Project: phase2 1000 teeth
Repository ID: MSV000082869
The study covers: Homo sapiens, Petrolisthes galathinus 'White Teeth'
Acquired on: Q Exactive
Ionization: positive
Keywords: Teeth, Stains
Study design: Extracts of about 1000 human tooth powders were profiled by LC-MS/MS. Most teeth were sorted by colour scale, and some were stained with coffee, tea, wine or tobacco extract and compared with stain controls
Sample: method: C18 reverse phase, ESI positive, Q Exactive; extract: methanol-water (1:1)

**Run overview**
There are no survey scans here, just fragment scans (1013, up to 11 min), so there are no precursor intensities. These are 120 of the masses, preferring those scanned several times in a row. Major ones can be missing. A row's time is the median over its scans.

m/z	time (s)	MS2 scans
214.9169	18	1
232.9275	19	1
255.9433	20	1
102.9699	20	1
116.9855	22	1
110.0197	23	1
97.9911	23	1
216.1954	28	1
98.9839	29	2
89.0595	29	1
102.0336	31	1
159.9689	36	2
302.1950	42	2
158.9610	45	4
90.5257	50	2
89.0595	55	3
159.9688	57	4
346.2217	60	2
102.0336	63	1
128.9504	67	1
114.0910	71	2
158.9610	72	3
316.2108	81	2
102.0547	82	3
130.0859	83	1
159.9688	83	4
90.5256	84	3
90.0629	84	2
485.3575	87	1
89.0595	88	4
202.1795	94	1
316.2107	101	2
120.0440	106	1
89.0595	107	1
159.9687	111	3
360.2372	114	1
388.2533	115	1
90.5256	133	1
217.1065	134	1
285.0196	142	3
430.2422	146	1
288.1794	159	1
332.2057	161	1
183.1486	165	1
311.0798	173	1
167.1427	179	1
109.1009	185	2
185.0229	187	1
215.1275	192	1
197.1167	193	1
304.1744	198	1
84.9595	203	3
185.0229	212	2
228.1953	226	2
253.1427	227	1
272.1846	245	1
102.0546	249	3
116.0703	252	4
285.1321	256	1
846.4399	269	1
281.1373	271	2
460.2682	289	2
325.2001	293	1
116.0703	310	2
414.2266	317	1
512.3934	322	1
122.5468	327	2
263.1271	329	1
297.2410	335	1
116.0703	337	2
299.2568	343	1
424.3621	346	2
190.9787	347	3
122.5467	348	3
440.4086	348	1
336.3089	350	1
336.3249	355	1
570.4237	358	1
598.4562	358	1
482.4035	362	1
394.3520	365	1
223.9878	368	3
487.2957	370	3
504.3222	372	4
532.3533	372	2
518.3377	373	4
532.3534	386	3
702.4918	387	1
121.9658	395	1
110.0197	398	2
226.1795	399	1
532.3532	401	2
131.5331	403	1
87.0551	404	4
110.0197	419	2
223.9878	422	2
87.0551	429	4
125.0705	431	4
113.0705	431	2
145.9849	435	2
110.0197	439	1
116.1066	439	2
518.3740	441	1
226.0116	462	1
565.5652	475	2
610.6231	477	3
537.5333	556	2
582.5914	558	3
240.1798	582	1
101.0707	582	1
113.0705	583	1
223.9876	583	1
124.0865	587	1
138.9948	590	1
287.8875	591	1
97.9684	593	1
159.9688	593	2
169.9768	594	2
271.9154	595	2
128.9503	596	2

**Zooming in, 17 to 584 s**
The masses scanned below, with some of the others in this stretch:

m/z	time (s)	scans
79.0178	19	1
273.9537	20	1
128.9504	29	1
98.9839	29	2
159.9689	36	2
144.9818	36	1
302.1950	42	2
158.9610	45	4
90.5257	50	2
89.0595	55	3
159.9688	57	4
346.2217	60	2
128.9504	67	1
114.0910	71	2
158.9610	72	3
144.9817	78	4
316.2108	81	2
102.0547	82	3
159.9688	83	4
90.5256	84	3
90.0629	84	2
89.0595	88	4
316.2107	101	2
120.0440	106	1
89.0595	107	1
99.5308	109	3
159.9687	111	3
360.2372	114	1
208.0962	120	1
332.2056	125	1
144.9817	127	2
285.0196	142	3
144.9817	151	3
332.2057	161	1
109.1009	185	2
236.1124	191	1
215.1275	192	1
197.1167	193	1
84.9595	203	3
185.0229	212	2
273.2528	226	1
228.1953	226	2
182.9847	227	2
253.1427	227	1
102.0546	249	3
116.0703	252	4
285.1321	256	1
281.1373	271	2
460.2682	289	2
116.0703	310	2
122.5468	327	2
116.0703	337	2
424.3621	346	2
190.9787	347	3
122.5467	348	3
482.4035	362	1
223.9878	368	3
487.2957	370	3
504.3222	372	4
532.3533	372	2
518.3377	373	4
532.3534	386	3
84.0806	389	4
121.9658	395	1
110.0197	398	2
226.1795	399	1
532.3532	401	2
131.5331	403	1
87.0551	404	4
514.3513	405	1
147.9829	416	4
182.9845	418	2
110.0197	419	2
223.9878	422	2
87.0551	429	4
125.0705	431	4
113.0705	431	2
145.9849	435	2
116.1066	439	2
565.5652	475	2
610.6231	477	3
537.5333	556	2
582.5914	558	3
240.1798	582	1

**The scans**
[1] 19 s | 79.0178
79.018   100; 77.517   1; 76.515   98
Ion formula C5H3O+; adduct and structure open. Possibly formed in the source.

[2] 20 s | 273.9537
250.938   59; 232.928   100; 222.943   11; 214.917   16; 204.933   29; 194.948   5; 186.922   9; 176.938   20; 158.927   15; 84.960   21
Likely inorganic or metal-containing ion. Confidence 0.80.

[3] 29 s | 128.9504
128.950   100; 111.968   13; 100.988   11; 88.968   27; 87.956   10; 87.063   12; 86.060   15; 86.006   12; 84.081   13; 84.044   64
Not annotated.

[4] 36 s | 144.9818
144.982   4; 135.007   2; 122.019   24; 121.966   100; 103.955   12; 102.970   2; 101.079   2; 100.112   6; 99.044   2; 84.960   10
Likely inorganic or metal-containing ion. Confidence 0.80.

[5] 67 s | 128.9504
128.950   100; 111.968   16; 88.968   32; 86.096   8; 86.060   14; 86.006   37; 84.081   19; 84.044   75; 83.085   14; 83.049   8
Not annotated.

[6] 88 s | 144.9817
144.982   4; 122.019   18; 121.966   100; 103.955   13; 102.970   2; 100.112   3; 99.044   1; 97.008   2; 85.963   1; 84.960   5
Likely inorganic or metal-containing ion. Confidence 0.80.

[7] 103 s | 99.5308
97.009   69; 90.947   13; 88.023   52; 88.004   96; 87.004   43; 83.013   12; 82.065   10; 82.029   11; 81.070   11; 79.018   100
No annotation.

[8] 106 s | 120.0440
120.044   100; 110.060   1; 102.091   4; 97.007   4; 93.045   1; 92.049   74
C7H6NO+; most likely C7H5NO as [M+H]+. No structure assigned. Confidence 0.98.
Assigned peaks: 120.044 = C7H6NO+ precursor; 92.049 = C6H6N+ (CO lost)
Chance of each structure for C7H5NO [M+H]+: Benzisoxazole, c1ccc2oncc2c1, p=0.28; Anthranil, c1ccc2nocc2c1, p=0.06; 2-Hydroxybenzonitrile, N#Cc1ccccc1O, p=0.05; other, p=0.61

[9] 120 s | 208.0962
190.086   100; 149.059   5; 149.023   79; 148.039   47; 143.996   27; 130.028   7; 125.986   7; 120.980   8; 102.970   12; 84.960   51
C11H14NO3+; most likely C11H13NO3 as [M+H]+. No structure assigned. Confidence 0.98.
Assigned peaks: 190.086 = C11H12NO2+ (H2O lost); 149.059 = C9H9O2+ (C2H5NO lost); 149.023 = C8H5O3+ (C3H9N lost); 148.039 = C8H6NO2+ (C3H8O lost)
Chance of each structure for C11H13NO3 [M+H]+: 2-(propylcarbamoyl)benzoic acid, CCCNC(=O)c1ccccc1C(=O)O, p=0.45; other, p=0.55

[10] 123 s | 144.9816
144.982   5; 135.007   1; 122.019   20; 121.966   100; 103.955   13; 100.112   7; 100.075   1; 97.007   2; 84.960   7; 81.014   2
Likely inorganic or metal-containing ion. Confidence 0.80.

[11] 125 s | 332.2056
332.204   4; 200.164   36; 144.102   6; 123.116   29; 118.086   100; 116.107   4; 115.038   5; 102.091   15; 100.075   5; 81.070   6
Ion formula probably C16H30NO6+. Confidence 0.68.
Assigned peaks: 332.204 = C16H30NO6+ precursor; 200.164 = C11H22NO2+; 144.102 = C7H14NO2+; 123.116 = C9H15+; 118.086 = C5H12NO2+; 115.038 = C5H7O3+; 102.091 = C5H12NO+; 100.075 = C5H10NO+; 81.070 = C6H9+

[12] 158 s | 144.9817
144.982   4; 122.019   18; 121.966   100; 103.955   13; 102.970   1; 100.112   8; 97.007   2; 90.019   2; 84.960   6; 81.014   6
Likely inorganic or metal-containing ion. Confidence 0.80.

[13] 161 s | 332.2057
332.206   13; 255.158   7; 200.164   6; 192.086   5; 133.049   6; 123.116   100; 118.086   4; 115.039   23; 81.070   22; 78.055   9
Ion formula probably C16H30NO6+. Confidence 0.68.
Assigned peaks: 332.206 = C16H30NO6+ precursor; 255.158 = C14H23O4+ (C2H7NO2 lost); 200.164 = C11H22NO2+; 192.086 = C7H14NO5+; 133.049 = C5H9O4+; 123.116 = C9H15+; 115.039 = C5H7O3+; 81.070 = C6H9+; 78.055 = C2H8NO2+

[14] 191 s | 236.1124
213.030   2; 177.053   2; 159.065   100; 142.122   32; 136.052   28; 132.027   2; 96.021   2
Ion formula C9H18NO6+; adduct and structure open. Confidence 1.00.
Assigned peaks: 159.065 = C7H11O4+ (C2H7NO2 lost); 136.052 = C8H8O2+•

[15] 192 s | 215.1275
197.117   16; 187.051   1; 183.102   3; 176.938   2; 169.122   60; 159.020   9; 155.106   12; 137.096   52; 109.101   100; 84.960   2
C11H19O4+; most likely C11H18O4 as [M+H]+. No structure assigned. Confidence 0.99.
Assigned peaks: 197.117 = C11H17O3+ (H2O lost); 169.122 = C10H17O2+ (CH2O2 lost); 155.106 = C9H15O2+ (C2H4O2 lost); 137.096 = C9H13O+ (C2H6O3 lost); 109.101 = C8H13+

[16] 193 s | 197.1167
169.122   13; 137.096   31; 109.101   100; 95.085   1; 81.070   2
Elutes with scan 15, and the two masses fit one molecule, C11H18O4, as [M+H]+ there and [M+H-H2O]+ here. The ion is then C11H17O3+.
Assigned peaks: 169.122 = C10H17O2+ (CO lost); 137.096 = C9H13O+ (C2H4O2 lost); 109.101 = C8H13+ (C3H4O3 lost)
Chance of each structure: Methyl camphorate, (+)-, COC(=O)C1CCC(C)(C(=O)O)C1(C)C as [M+H-H2O]+, p=0.13; COC(=O)C12CCC(CC1=O)C2(C)C as [M+H]+, p=0.10; other, p=0.77

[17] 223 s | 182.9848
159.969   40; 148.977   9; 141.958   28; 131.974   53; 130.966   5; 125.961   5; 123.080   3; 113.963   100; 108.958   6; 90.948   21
Likely iron adduct ion: FeC5H7N2O2+. Confidence 0.91.

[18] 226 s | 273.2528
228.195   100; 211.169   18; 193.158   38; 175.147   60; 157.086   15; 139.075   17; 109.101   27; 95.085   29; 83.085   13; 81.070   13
Precursor loses C2H7N to 228.195.

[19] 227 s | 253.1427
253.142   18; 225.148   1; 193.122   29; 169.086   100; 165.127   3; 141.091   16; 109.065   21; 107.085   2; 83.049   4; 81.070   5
C14H21O4+; most likely C14H20O4 as [M+H]+. No structure assigned. Confidence 0.80.
Assigned peaks: 253.142 = C14H21O4+ precursor; 193.122 = C12H17O2+ (C2H4O2 lost); 169.086 = C9H13O3+ (C5H8O lost); 141.091 = C8H13O2+; 109.065 = C7H9O+; 81.070 = C6H9+

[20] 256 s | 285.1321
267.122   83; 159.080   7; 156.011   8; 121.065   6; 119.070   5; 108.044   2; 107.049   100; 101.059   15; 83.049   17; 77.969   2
C14H21O6+; most likely C14H20O6 as [M+H]+. No structure assigned. Confidence 0.98.
Assigned peaks: 267.122 = C14H19O5+ (H2O lost); 159.080 = C11H11O+; 121.065 = C8H9O+; 119.070 = C5H11O3+; 107.049 = C7H7O+; 101.059 = C5H9O2+; 83.049 = C5H7O+
Chance of each structure for C14H20O6 [M+H]+: O=C(CCc1ccc(O)cc1)OCC(CO)(CO)CO (in silico), p=0.18; other, p=0.82

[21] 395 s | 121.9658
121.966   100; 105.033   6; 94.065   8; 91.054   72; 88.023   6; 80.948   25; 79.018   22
Not annotated.

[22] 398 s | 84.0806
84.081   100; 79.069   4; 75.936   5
Ion formula probably C5H10N+. A better scan would help confirm this.

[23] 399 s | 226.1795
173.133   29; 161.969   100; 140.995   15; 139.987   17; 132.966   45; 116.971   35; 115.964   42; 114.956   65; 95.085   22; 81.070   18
Ion formula probably C13H24NO2+. A better scan would help confirm this. Some main peaks are unassigned, so the spectrum may be mixed.

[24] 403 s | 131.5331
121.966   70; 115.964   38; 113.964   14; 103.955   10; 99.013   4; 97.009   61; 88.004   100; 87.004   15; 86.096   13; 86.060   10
Unassigned.

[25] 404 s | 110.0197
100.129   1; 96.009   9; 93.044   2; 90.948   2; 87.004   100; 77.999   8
Likely inorganic or metal-containing ion. Confidence 0.92.

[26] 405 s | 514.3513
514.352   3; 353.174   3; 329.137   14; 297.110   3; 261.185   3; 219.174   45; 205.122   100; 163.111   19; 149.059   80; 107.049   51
C31H48NO5+; most likely C31H44O5 as [M+NH4]+. No structure assigned. Confidence 0.88.
Assigned peaks: 514.352 = C31H48NO5+ precursor; 329.137 = C19H21O5+; 219.174 = C15H23O+; 205.122 = C13H17O2+; 163.111 = C11H15O+; 149.059 = C9H9O2+; 107.049 = C7H7O+
Chance of each structure for C31H44O5 [M+NH4]+: Cc1cc(CCC(=O)O)cc(C(C)(C)C)c1OC(=O)CCc1cc(C(C)(C)C)c(O)c(C(C)(C)C)c1, p=0.15; other, p=0.85

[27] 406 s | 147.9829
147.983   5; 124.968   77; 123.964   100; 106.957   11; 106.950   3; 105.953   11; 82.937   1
Likely inorganic or metal-containing ion. Confidence 0.80.

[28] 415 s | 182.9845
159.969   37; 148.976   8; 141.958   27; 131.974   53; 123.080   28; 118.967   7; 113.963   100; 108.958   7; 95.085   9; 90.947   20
Likely inorganic or metal-containing ion. Confidence 0.80.

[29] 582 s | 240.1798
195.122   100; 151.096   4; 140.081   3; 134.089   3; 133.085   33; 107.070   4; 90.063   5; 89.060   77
[M+NH4]+ of C10H22O5; best candidate, uncertain: 3,6,9,12-Tetraoxatetradecan-1-ol, CCOCCOCCOCCOCCO. Confidence 0.58.
Assigned peaks: 195.122 = C8H19O5+ (C2H7N lost); 151.096 = C6H15O4+ (C4H11NO lost); 89.060 = C4H9O2+
Chance of each structure for C10H22O5 [M+NH4]+: 3,6,9,12-Tetraoxatetradecan-1-ol, CCOCCOCCOCCOCCO, p=0.58; other, p=0.42

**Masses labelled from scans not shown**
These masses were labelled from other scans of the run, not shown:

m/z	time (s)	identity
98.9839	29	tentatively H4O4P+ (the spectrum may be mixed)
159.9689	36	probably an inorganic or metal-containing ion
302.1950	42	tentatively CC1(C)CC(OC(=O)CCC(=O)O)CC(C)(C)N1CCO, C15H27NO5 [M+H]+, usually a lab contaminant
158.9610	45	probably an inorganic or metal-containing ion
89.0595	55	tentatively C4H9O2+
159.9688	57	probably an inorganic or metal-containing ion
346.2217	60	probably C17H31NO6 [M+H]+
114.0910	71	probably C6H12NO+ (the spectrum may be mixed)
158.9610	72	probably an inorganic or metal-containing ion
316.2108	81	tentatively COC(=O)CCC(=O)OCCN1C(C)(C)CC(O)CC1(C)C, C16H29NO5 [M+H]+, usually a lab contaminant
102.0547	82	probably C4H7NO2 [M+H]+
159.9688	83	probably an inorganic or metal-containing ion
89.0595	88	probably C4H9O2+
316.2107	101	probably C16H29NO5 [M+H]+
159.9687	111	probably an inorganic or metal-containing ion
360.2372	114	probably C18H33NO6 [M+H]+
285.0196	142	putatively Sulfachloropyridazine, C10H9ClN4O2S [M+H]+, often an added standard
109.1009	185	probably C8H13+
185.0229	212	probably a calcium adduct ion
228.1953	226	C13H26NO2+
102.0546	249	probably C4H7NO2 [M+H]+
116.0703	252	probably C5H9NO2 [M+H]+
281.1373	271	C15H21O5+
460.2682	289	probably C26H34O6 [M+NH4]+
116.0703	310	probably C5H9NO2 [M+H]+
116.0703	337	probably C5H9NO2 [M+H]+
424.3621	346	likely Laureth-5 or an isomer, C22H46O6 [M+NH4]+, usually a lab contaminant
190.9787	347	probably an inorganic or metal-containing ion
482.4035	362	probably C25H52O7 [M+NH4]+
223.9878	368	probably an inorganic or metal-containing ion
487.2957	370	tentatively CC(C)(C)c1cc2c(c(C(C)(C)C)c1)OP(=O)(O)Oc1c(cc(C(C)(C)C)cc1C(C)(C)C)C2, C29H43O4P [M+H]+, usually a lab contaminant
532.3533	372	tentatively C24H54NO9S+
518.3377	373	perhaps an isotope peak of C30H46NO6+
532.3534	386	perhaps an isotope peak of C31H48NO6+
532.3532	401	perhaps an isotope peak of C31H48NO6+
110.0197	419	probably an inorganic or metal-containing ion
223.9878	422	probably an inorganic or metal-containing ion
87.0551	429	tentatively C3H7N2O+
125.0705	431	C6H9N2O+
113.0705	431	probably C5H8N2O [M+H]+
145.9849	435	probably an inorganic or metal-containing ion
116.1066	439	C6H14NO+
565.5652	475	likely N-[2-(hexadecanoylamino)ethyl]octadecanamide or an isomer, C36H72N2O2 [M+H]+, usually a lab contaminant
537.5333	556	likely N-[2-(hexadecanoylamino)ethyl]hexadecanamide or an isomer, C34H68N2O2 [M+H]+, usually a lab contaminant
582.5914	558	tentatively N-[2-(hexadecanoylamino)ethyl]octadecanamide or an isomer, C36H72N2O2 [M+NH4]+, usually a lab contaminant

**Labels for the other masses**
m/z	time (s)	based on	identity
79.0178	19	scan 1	probably C5H3O+
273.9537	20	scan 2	probably an inorganic or metal-containing ion
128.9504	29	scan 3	unknown
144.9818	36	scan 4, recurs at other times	probably an inorganic or metal-containing ion (perhaps background, or a peak's tail)
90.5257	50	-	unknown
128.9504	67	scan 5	unknown
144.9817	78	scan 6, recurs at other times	probably an inorganic or metal-containing ion (perhaps background, or a peak's tail)
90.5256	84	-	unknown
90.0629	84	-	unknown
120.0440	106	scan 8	probably C7H5NO [M+H]+
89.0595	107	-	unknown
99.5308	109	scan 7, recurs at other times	unknown (perhaps background, or a peak's tail)
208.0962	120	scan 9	probably C11H13NO3 [M+H]+
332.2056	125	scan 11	tentatively C16H30NO6+
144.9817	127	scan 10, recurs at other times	probably an inorganic or metal-containing ion (perhaps background, or a peak's tail)
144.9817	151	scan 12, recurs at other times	probably an inorganic or metal-containing ion (perhaps background, or a peak's tail)
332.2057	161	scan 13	tentatively C16H30NO6+
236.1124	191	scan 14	C9H18NO6+
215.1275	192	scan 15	probably C11H18O4 [M+H]+
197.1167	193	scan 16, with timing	probably [M+H-H2O]+ of the molecule that gives 215.1275 (C11H18O4)
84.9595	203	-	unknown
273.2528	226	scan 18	unknown
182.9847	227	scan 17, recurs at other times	probably an iron adduct ion (perhaps background, or a peak's tail)
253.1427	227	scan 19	probably C14H20O4 [M+H]+
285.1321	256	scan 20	probably C14H20O6 [M+H]+
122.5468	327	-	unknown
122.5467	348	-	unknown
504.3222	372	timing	probably [M+NH4]+ of the molecule that gives 487.2957 (C29H43O4P), usually a lab contaminant
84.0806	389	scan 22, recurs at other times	tentatively C5H10N+ (perhaps background, or a peak's tail)
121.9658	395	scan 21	unknown
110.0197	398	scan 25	probably an inorganic or metal-containing ion
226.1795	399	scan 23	tentatively C13H24NO2+ (the spectrum may be mixed)
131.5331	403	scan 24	unknown
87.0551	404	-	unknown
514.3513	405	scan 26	probably C31H44O5 [M+NH4]+
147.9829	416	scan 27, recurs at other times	probably an inorganic or metal-containing ion (perhaps background, or a peak's tail)
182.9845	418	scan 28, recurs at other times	probably an inorganic or metal-containing ion (perhaps background, or a peak's tail)
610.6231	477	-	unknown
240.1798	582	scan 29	tentatively 3,6,9,12-Tetraoxatetradecan-1-ol, C10H22O5 [M+NH4]+, usually a lab contaminant

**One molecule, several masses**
- At 192 s, 2 masses probably come from one molecule, C11H18O4: 215.1275 [M+H]+ and 197.1167 [M+H-H2O]+.
- At 370 s, 2 masses probably come from one molecule, tentatively CC(C)(C)c1cc2c(c(C(C)(C)C)c1)OP(=O)(O)Oc1c(cc(C(C)(C)C)cc1C(C)(C)C)C2 (C29H43O4P), usually a lab contaminant: 487.2957 [M+H]+ and 504.3222 [M+NH4]+.